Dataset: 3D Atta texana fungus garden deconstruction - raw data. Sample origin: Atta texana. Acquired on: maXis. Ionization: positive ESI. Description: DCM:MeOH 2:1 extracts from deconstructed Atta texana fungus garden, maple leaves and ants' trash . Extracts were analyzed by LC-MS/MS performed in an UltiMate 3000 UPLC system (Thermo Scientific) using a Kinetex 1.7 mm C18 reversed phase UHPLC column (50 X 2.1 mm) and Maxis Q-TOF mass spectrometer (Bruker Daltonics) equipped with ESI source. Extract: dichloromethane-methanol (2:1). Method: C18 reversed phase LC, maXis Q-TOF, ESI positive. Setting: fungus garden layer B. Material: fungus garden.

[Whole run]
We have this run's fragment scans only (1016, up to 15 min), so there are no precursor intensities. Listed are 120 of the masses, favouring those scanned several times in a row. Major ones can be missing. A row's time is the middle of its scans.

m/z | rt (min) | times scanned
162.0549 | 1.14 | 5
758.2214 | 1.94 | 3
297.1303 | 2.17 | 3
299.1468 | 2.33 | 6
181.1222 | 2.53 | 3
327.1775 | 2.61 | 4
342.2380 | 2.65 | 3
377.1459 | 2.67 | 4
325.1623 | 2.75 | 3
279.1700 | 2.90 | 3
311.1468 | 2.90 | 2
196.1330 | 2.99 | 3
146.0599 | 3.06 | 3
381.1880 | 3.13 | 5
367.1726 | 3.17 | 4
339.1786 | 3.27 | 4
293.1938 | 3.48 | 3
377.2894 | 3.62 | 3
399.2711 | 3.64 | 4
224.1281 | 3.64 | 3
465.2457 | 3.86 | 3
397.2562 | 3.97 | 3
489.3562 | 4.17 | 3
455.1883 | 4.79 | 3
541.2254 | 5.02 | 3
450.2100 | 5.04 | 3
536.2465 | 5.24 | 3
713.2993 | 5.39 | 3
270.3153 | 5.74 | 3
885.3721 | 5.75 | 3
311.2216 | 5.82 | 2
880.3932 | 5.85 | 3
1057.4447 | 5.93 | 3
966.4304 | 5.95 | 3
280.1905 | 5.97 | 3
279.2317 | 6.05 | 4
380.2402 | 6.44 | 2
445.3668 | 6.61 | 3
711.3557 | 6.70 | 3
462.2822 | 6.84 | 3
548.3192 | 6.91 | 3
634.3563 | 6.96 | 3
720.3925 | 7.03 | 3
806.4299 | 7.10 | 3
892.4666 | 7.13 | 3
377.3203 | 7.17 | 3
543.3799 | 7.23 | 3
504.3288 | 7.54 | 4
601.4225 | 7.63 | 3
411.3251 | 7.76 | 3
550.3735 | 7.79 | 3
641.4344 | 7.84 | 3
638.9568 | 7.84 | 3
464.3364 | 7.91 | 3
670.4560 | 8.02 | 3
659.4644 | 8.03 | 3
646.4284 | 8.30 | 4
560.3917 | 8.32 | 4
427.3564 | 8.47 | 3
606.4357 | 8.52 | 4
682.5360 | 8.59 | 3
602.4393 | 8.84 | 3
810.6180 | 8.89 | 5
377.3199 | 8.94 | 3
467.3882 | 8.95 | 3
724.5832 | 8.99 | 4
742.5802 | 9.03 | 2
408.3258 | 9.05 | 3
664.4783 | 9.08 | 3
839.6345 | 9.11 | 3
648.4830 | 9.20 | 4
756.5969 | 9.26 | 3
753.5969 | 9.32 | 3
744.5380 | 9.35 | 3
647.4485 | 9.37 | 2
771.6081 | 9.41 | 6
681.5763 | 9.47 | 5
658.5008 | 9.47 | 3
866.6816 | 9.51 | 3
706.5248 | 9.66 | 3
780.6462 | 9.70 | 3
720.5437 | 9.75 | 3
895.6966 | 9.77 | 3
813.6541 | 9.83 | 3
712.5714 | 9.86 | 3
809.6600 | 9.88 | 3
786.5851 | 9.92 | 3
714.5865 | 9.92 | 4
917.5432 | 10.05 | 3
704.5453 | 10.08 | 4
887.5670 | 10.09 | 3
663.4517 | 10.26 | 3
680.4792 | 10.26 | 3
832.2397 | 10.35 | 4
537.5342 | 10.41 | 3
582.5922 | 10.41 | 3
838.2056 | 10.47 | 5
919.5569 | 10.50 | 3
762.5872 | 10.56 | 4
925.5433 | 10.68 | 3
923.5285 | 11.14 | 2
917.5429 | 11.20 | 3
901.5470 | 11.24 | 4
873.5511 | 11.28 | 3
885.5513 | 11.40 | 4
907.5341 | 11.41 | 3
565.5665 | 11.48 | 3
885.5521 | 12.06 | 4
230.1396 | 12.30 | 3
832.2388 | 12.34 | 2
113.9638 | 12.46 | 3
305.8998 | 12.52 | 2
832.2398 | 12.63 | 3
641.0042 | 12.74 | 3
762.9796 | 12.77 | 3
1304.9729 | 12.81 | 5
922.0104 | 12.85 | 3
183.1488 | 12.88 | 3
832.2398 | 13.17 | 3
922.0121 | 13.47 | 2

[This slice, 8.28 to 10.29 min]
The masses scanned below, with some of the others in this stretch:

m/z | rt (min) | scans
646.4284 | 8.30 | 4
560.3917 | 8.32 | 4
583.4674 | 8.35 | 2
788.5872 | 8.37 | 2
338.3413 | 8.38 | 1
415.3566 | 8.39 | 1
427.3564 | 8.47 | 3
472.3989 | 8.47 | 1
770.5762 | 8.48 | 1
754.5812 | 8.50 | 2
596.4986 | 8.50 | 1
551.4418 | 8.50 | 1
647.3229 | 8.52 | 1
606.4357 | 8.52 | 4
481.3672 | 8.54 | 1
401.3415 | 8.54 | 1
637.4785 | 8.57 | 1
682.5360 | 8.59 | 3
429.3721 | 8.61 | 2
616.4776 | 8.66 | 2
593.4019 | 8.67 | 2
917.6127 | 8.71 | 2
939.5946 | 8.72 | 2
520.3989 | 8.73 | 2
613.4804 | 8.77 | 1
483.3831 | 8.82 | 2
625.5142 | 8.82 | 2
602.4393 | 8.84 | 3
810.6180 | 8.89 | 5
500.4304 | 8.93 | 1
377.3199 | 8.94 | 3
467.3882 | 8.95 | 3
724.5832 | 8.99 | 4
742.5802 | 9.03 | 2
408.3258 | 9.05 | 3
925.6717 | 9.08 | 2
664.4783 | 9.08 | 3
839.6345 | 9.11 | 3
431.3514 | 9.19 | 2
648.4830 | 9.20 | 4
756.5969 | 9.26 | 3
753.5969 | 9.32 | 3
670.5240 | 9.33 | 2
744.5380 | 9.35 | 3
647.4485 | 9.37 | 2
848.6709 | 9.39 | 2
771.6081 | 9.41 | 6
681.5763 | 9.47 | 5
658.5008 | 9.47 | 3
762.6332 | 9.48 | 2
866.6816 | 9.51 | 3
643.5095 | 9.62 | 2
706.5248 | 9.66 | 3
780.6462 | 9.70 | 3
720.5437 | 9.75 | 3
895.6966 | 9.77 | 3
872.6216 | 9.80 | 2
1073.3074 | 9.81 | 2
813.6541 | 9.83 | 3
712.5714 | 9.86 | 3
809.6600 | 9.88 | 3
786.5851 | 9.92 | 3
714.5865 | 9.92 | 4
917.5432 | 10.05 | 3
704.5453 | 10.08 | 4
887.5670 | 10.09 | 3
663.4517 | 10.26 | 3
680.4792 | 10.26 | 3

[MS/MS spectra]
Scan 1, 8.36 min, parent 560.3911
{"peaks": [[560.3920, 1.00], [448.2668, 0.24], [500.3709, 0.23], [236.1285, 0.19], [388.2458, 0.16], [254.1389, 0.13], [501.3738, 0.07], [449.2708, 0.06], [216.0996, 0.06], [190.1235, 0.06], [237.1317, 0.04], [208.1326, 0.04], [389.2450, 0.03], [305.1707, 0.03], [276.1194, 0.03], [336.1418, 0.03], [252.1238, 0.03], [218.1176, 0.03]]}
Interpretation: Ion C31H55NNaO6+, likely [M+Na]+ of C31H55NO6; structure open. Estimated probability 0.83.
Peak assignments: 560.3920: C31H55NNaO6+ precursor | 500.3709: C29H51NNaO4+ (loss of C2H4O2) | 448.2668: C23H39NNaO6+ | 388.2458: C21H35NNaO4+ | 336.1418: C15H23NNaO6+ | 305.1707: C16H26NaO4+ | 276.1194: C13H19NNaO4+ | 254.1389: C13H20NO4+ | 252.1238: C13H18NO4+ | 236.1285: C13H18NO3+ | 218.1176: C13H16NO2+ | 216.0996: C11H15NNaO2+ | 208.1326: C12H18NO2+

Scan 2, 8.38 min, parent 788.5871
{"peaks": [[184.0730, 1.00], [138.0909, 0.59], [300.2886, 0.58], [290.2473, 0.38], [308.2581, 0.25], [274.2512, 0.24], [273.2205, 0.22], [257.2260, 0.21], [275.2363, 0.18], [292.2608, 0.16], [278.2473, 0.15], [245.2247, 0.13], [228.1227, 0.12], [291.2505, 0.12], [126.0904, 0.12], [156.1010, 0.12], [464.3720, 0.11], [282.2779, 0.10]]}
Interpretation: No annotation.

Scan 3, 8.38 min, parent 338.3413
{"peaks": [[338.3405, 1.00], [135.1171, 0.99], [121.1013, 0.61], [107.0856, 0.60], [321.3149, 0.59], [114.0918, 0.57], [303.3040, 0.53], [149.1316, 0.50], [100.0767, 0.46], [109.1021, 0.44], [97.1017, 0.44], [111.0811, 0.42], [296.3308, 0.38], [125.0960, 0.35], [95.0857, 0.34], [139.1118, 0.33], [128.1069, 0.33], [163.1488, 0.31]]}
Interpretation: Ion formula C22H44NO+; adduct and structure open. Estimated probability 1.00.
Peak assignments: 338.3405: C22H44NO+ precursor | 321.3149: C22H41O+ (loss of NH3) | 303.3040: C22H39+ (loss of H2O + NH3) | 296.3308: C20H42N+ (loss of C2H2O) | 163.1488: C12H19+ | 149.1316: C11H17+ | 139.1118: C9H15O+ | 135.1171: C10H15+ | 128.1069: C7H14NO+ | 125.0960: C8H13O+ | 121.1013: C9H13+ | 114.0918: C6H12NO+ | 111.0811: C7H11O+ | 107.0856: C8H11+ | 97.1017: C7H13+ | 95.0857: C7H11+

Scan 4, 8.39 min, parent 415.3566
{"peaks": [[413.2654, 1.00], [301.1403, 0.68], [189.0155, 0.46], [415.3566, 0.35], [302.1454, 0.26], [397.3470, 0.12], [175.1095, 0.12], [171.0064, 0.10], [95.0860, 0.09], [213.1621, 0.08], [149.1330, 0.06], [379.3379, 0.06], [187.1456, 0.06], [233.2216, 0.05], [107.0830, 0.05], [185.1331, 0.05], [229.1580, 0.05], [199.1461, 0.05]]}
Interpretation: Ion formula C28H47O2+; adduct and structure open. A better scan would help confirm this. Some main peaks are unassigned, so the spectrum may be mixed.

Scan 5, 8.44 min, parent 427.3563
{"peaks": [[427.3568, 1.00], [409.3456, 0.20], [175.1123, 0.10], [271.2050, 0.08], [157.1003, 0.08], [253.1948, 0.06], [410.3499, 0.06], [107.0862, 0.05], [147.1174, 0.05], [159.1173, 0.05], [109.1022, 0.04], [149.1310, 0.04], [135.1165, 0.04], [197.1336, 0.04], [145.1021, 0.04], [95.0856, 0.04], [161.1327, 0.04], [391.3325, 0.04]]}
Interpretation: Ion C29H47O2+, likely [M+H]+ of C29H46O2; structure open. Estimated probability 0.79. Likely class: Steroids and steroid derivatives.
Peak assignments: 427.3568: C29H47O2+ precursor | 409.3456: C29H45O+ (loss of H2O) | 271.2050: C19H27O+ | 253.1948: C19H25+ | 175.1123: C12H15O+ | 161.1327: C12H17+ | 159.1173: C12H15+ | 157.1003: C12H13+ | 147.1174: C11H15+ | 135.1165: C10H15+ | 107.0862: C8H11+ | 95.0856: C7H11+

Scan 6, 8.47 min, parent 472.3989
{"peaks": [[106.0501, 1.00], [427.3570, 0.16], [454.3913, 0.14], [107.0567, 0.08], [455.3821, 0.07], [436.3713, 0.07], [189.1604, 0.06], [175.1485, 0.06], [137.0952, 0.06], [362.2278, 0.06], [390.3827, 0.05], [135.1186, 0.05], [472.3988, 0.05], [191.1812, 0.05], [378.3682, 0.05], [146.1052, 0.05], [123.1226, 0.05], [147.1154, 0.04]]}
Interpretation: Ion C27H54NO5+, likely [M+H]+ of C27H53NO5; structure open. Estimated probability 0.81.
Peak assignments: 472.3988: C27H54NO5+ precursor | 175.1485: C13H19+ | 137.0952: C9H13O+ | 106.0501: C3H8NO3+

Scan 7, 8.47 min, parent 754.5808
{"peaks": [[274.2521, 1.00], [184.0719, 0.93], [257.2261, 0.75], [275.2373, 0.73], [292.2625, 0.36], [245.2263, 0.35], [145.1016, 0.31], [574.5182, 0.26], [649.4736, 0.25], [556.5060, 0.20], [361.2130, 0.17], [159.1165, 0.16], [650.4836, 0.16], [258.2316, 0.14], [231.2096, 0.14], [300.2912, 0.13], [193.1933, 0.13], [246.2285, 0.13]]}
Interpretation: Neutral losses: C6H12O6 to 574.5182. Small ions: 159.1165 C12H15+, 145.1016 C11H13+.

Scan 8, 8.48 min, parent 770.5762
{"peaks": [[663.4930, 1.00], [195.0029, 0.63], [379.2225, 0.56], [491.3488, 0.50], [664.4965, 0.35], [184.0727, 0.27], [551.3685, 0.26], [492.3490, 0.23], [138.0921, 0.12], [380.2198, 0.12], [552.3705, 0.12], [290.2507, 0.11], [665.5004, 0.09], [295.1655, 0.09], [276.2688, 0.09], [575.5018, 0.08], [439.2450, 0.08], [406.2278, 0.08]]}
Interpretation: A weak lead: HexCer 37:2;O5, C43H81NO11, [M+H-H2O]+.

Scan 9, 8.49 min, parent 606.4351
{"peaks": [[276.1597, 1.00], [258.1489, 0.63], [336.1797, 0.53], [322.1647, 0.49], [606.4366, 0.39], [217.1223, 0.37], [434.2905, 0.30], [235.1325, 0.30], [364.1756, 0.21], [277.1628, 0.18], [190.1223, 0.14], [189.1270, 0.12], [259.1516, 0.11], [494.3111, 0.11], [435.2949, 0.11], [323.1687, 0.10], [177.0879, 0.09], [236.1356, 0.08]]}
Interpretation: Best ion formula, uncertain: C35H60NO7+. A better scan would help confirm this. Estimated probability 0.74.
Peak assignments: 606.4366: C35H60NO7+ precursor | 494.3111: C27H44NO7+ | 434.2905: C25H40NO5+ | 364.1756: C19H26NO6+ | 336.1797: C18H26NO5+ | 322.1647: C17H24NO5+ | 276.1597: C16H22NO3+ | 258.1489: C16H20NO2+ | 235.1325: C14H19O3+ | 217.1223: C14H17O2+ | 190.1223: C12H16NO+ | 189.1270: C13H17O+

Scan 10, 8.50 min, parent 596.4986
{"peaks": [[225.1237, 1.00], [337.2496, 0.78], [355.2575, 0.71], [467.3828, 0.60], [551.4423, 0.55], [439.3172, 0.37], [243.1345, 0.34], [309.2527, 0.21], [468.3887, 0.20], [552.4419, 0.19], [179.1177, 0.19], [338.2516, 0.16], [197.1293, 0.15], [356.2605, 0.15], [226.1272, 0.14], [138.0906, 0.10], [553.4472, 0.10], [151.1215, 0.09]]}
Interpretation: Neutral losses: C2H7N to 551.4423. Ranked ion formulas (unconfirmed): C34H66N3O5+ 0.12.

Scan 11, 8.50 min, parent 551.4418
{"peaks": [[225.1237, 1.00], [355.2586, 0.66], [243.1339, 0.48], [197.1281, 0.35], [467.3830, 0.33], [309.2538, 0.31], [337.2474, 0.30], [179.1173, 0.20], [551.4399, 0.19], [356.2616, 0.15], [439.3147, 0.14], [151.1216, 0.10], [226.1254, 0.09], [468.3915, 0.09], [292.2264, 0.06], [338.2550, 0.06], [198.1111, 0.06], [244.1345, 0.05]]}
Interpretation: Best ion formula, uncertain: C32H59N2O5+. Estimated probability 0.76.
Peak assignments: 551.4399: C32H59N2O5+ precursor | 467.3830: C27H51N2O4+ (loss of C5H8O) | 439.3147: C24H43N2O5+ | 355.2586: C19H35N2O4+ | 337.2474: C19H33N2O3+ | 309.2538: C18H33N2O2+ | 292.2264: C18H30NO2+ | 243.1339: C11H19N2O4+ | 225.1237: C11H17N2O3+ | 197.1281: C10H17N2O2+ | 179.1173: C10H15N2O+

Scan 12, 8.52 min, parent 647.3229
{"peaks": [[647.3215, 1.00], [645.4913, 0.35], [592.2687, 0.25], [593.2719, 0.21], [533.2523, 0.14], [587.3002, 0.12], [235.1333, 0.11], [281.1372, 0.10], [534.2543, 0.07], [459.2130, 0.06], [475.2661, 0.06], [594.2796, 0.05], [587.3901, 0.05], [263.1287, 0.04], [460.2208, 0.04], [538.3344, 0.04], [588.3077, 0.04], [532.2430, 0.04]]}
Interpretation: Neutral losses: C2H4O2 to 587.3002.

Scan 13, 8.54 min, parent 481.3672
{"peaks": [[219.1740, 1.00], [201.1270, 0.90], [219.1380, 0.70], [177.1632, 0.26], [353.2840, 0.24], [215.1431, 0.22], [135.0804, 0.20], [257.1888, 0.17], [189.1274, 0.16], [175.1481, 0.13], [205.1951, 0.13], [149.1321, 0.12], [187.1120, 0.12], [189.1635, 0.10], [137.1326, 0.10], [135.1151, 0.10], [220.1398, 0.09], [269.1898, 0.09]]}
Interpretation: Ion C32H49O3+, likely [M+H]+ of C32H48O3; structure open. Estimated probability 0.78.
Peak assignments: 353.2840: C25H37O+ | 269.1898: C19H25O+ | 257.1888: C18H25O+ | 219.1740: C15H23O+ | 219.1380: C14H19O2+ | 215.1431: C15H19O+ | 205.1951: C15H25+ | 201.1270: C14H17O+ | 189.1635: C14H21+ | 189.1274: C13H17O+ | 187.1120: C13H15O+ | 177.1632: C13H21+ | 175.1481: C13H19+ | 149.1321: C11H17+ | 137.1326: C10H17+ | 135.0804: C9H11O+

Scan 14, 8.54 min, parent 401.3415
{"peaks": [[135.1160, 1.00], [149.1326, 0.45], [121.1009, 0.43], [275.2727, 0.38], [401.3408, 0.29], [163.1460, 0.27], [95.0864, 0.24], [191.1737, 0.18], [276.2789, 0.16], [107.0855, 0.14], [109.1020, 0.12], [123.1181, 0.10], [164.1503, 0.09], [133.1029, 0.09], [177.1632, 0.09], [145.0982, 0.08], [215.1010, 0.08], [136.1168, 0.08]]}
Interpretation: Ranked ion formulas (unconfirmed): C27H45O2+ 0.91. If C27H45O2+: fragment formulas: 275.2727 C20H35+, 177.1632 C13H21+, 149.1326 C11H17+, 135.1160 C10H15+, 121.1009 C9H13+, 109.1020 C8H13+, 107.0855 C8H11+, 95.0864 C7H11+.

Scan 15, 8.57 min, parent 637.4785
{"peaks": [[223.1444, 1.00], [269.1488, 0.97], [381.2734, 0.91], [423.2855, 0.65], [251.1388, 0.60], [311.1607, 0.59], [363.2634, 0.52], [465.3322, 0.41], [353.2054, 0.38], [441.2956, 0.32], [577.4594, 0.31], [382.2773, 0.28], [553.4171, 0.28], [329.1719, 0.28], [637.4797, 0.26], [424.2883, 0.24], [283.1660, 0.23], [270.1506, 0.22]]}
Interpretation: Ion formula C39H66NaO5+; adduct and structure open. This ion alone may not settle the call.

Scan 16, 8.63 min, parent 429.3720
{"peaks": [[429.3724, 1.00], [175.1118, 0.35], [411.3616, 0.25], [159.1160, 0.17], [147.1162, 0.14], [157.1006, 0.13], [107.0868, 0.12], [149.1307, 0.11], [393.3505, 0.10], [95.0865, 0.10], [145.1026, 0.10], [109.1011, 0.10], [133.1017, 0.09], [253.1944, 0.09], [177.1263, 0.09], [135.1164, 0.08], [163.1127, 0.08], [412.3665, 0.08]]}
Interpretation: [M+H]+ of C29H48O2; a weak lead is CCC(CCC(C)C1CCC2C3C(=O)C=C4CC(O)CCC4(C)C3CCC12C)C(C)C or something close to it. Estimated probability 0.50.
Peak assignments: 429.3724: C29H49O2+ precursor | 411.3616: C29H47O+ (loss of H2O) | 393.3505: C29H45+ (loss of 2 H2O) | 177.1263: C12H17O+ | 175.1118: C12H15O+ | 159.1160: C12H15+ | 157.1006: C12H13+ | 147.1162: C11H15+ | 135.1164: C10H15+ | 133.1017: C10H13+ | 109.1011: C8H13+
Chance of each structure for C29H48O2 [M+H]+: CCC(CCC(C)C1CCC2C3C(=O)C=C4CC(O)CCC4(C)C3CCC12C)C(C)C: 0.24 | 6alpha-hydroxystigmast-4-en-3-one, CCC(CCC(C)C1CCC2C3CC(O)C4=CC(=O)CCC4(C)C3CCC12C)C(C)C: 0.10 | CCC(CCC(C)C1CCC2C3C(C=O)=C4CC(O)CCC4(C)C3CCC12C)C(C)C: 0.05 | something else: 0.61

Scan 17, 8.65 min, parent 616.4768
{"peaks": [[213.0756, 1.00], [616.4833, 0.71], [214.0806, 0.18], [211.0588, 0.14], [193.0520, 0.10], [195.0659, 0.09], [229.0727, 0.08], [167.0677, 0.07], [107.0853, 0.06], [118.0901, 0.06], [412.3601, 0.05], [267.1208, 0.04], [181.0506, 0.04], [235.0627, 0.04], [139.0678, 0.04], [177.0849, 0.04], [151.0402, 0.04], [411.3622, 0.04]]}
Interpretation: Likely siloxane background ion. A better scan would help confirm this. Estimated probability 0.93.

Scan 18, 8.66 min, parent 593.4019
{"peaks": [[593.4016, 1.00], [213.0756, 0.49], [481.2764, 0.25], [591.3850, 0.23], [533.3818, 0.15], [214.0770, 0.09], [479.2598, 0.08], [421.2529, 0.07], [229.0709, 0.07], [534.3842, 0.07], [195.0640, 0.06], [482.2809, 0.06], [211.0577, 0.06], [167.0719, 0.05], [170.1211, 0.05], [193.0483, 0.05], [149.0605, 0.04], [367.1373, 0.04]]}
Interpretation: Tentatively tris(2-ethylhexyl) 2-acetyloxypropane-1,2,3-tricarboxylate, CCCCC(CC)COC(=O)CC(CC(=O)OCC(CC)CCCC)(OC(C)=O)C(=O)OCC(CC)CCCC (C32H58O8, [M+Na]+). Estimated probability 0.56.
Peak assignments: 593.4016: C32H58NaO8+ precursor | 533.3818: C30H54NaO6+ (loss of C2H4O2) | 481.2764: C24H42NaO8+ | 479.2598: C24H40NaO8+ | 367.1373: C16H24NaO8+ | 229.0709: C10H13O6+ | 213.0756: C10H13O5+ | 211.0577: C8H12NaO5+ | 195.0640: C10H11O4+ | 193.0483: C10H9O4+ | 149.0605: C9H9O2+
Chance of each structure for C32H58O8 [M+Na]+: tris(2-ethylhexyl) 2-acetyloxypropane-1,2,3-tricarboxylate, CCCCC(CC)COC(=O)CC(CC(=O)OCC(CC)CCCC)(OC(C)=O)C(=O)OCC(CC)CCCC: 0.56 | CC(=O)OC(CC(=O)OCCCCCC(C)C)(CC(=O)OCCCCCC(C)C)C(=O)OCCCCCC(C)C: 0.06 | something else: 0.38

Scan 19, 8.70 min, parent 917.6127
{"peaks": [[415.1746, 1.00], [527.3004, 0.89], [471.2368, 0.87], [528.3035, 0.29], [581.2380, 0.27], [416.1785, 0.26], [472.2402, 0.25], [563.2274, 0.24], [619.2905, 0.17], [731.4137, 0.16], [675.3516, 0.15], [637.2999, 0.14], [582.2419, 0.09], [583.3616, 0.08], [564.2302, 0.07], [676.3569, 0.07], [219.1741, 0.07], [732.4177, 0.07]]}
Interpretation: Tentatively CC(C)(C)c1cc(CCC(=O)OCC(CO)(COC(=O)CCc2cc(C(C)(C)C)c(O)c(C(C)(C)C)c2)COC(=O)CCc2cc(C(C)(C)C)c(O)c(C(C)(C)C)c2)cc(C(C)(C)C)c1O (C56H84O10, [M+H]+). A better scan would help confirm this. Estimated probability 0.60.
Peak assignments: 731.4137: C44H59O9+ | 675.3516: C40H51O9+ | 637.2999: C36H45O10+ | 619.2905: C36H43O9+ | 583.3616: C35H51O7+ | 581.2380: C32H37O10+ | 563.2274: C32H35O9+ | 527.3004: C31H43O7+ | 471.2368: C27H35O7+ | 415.1746: C23H27O7+ | 219.1741: C15H23O+
Chance of each structure for C56H84O10 [M+H]+: CC(C)(C)c1cc(CCC(=O)OCC(CO)(COC(=O)CCc2cc(C(C)(C)C)c(O)c(C(C)(C)C)c2)COC(=O)CCc2cc(C(C)(C)C)c(O)c(C(C)(C)C)c2)cc(C(C)(C)C)c1O: 0.60 | something else: 0.40

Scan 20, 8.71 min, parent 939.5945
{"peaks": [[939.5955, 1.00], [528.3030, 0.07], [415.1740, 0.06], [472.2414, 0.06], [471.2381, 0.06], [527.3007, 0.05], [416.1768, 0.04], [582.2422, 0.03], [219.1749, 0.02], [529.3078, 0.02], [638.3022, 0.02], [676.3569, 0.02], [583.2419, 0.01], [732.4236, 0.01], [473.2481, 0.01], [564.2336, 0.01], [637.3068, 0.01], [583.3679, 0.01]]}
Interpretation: Comes out with scan 19, and together they fit one molecule, C56H84O10, as [M+H]+ there and [M+Na]+ here. The ion is then C56H84NaO10+.
Peak assignments: 939.5955: C56H84NaO10+ precursor | 638.3022: C34H47NaO10+• | 582.2422: C30H39NaO10+• | 528.3030: C29H45NaO7+• | 527.3007: C31H43O7+ | 471.2381: C27H35O7+ | 416.1768: C30H24O2+• | 219.1749: C15H23O+
Chance of each structure for C56H84O10 [M+Na]+: CC(C)(C)c1cc(CCC(=O)OCC(CO)(COC(=O)CCc2cc(C(C)(C)C)c(O)c(C(C)(C)C)c2)COC(=O)CCc2cc(C(C)(C)C)c(O)c(C(C)(C)C)c2)cc(C(C)(C)C)c1O: 0.38 | something else: 0.62

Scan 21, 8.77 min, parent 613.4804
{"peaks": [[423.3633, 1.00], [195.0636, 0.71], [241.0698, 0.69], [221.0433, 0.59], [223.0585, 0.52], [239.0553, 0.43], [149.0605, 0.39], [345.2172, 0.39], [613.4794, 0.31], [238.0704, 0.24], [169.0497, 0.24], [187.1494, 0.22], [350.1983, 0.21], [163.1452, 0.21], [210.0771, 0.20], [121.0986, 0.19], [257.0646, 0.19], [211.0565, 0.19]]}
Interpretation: Ion formula C39H65O5+; adduct and structure open. A better scan would help confirm this.

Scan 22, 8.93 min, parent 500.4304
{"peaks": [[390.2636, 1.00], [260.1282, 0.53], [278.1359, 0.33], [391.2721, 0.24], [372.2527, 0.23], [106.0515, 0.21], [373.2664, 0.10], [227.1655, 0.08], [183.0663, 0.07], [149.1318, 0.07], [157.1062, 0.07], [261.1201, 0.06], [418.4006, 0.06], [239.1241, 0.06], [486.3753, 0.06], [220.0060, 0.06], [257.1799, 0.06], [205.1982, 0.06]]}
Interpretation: Small ions: 149.1318 C11H17+.

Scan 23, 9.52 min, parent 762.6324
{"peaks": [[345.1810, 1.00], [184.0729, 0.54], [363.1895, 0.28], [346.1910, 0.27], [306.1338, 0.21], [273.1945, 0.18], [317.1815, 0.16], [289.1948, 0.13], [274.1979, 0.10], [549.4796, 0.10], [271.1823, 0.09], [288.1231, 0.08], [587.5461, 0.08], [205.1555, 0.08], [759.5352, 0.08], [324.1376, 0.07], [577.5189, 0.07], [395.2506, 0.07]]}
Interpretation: ether phosphatidylcholine; PC O-35:0; C43H88NO7P; [M+H]+.
Peak assignments: 345.1810: C17H30O5P+ | 289.1948: C22H25+ | 184.0729: C5H15NO4P+

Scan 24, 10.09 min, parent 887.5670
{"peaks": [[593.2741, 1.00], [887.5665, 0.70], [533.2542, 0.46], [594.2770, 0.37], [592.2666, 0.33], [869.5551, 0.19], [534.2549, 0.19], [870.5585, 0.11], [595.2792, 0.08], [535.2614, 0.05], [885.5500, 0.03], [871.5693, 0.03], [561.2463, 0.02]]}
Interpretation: Ion C55H75N4O6+, likely [M+H]+ of C55H74N4O6; structure open. Estimated probability 0.98.
Peak assignments: 887.5665: C55H75N4O6+ precursor | 869.5551: C55H73N4O5+ (loss of H2O) | 593.2741: C35H37N4O5+ | 592.2666: C37H38NO6+ | 533.2542: C33H33N4O3+

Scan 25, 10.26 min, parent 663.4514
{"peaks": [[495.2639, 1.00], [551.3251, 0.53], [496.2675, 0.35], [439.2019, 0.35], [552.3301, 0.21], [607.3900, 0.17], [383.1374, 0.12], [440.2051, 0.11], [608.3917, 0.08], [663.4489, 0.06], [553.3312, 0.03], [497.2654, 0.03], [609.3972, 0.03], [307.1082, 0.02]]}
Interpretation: [M+H]+ of Tris(2,4-di-tert-butylphenyl)phosphate (C42H63O4P); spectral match. CC(C)(C)c1ccc(OP(=O)(Oc2ccc(C(C)(C)C)cc2C(C)(C)C)Oc2ccc(C(C)(C)C)cc2C(C)(C)C)c(C(C)(C)C)c1 No standard was run, so an isomer is possible.
Peak assignments: 663.4489: C42H64O4P+ precursor | 607.3900: C38H56O4P+ (loss of C4H8) | 551.3251: C34H48O4P+ | 495.2639: C30H40O4P+ | 439.2019: C26H32O4P+

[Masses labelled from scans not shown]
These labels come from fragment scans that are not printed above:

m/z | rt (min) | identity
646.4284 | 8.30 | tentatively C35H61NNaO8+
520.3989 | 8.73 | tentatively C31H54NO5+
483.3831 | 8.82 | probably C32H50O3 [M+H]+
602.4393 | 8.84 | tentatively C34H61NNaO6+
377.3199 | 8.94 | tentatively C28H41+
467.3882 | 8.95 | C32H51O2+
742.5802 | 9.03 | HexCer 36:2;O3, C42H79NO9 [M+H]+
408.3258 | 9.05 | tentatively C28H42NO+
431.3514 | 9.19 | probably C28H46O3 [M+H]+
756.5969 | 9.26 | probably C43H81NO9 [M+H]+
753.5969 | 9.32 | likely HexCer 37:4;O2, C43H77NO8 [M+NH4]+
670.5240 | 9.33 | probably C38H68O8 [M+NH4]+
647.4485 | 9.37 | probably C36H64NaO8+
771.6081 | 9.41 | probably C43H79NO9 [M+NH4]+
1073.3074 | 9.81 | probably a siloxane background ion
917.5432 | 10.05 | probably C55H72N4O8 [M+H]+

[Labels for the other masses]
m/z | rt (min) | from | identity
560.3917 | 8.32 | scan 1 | probably C31H55NO6 [M+Na]+
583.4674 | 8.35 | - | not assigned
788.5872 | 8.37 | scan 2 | not assigned
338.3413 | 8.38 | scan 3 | C22H44NO+
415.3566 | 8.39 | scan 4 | probably C28H47O2+ (the spectrum may be mixed)
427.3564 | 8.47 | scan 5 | probably C29H46O2 [M+H]+
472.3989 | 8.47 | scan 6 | probably C27H53NO5 [M+H]+
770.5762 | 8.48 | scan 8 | tentatively HexCer 37:2;O5, C43H81NO11 [M+H-H2O]+
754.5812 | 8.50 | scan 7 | not assigned
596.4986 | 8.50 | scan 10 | not assigned
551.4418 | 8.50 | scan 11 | tentatively C32H59N2O5+
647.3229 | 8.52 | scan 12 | not assigned
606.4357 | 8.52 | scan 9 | tentatively C35H60NO7+
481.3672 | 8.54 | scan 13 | probably C32H48O3 [M+H]+
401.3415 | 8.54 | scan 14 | not assigned
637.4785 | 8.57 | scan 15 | probably C39H66NaO5+
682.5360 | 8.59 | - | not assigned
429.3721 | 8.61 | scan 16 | tentatively CCC(CCC(C)C1CCC2C3C(=O)C=C4CC(O)CCC4(C)C3CCC12C)C(C)C or an isomer, C29H48O2 [M+H]+
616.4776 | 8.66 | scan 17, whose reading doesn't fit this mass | not assigned
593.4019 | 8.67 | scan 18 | tentatively tris(2-ethylhexyl) 2-acetyloxypropane-1,2,3-tricarboxylate, C32H58O8 [M+Na]+, usually a lab contaminant
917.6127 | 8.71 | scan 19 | tentatively CC(C)(C)c1cc(CCC(=O)OCC(CO)(COC(=O)CCc2cc(C(C)(C)C)c(O)c(C(C)(C)C)c2)COC(=O)CCc2cc(C(C)(C)C)c(O)c(C(C)(C)C)c2)cc(C(C)(C)C)c1O, C56H84O10 [M+H]+, usually a lab contaminant
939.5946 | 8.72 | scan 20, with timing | probably [M+Na]+ of the molecule that gives 917.6127 (C56H84O10), usually a lab contaminant
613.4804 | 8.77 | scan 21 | probably C39H65O5+
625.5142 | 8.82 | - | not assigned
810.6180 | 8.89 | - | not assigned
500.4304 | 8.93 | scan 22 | not assigned
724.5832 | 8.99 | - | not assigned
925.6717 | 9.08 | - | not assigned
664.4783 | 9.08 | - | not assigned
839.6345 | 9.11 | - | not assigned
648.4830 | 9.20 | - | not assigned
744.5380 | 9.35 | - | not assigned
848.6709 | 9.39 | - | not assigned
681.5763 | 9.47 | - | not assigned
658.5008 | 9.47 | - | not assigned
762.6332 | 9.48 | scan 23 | PC O-35:0, C43H88NO7P [M+H]+
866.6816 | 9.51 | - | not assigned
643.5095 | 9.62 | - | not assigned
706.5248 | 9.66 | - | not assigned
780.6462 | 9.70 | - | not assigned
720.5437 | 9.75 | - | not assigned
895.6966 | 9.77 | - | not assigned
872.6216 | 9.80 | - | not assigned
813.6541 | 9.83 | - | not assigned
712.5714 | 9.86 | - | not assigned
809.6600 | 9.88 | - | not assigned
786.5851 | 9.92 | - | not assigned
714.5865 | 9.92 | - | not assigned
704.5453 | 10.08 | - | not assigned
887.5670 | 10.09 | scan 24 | probably C55H74N4O6 [M+H]+
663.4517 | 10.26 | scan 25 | putatively Tris(2,4-di-tert-butylphenyl)phosphate, C42H63O4P [M+H]+, usually a lab contaminant
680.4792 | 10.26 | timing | probably [M+NH4]+ of the molecule that gives 663.4517 (putatively Tris(2,4-di-tert-butylphenyl)phosphate), usually a lab contaminant

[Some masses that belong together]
- At 8.71 min, 2 masses probably come from one molecule, tentatively CC(C)(C)c1cc(CCC(=O)OCC(CO)(COC(=O)CCc2cc(C(C)(C)C)c(O)c(C(C)(C)C)c2)COC(=O)CCc2cc(C(C)(C)C)c(O)c(C(C)(C)C)c2)cc(C(C)(C)C)c1O (C56H84O10), usually a lab contaminant: 917.6127 [M+H]+ and 939.5946 [M+Na]+.
- At 10.26 min, 2 masses probably come from one molecule, putatively Tris(2,4-di-tert-butylphenyl)phosphate (C42H63O4P), usually a lab contaminant: 663.4517 [M+H]+ and 680.4792 [M+NH4]+.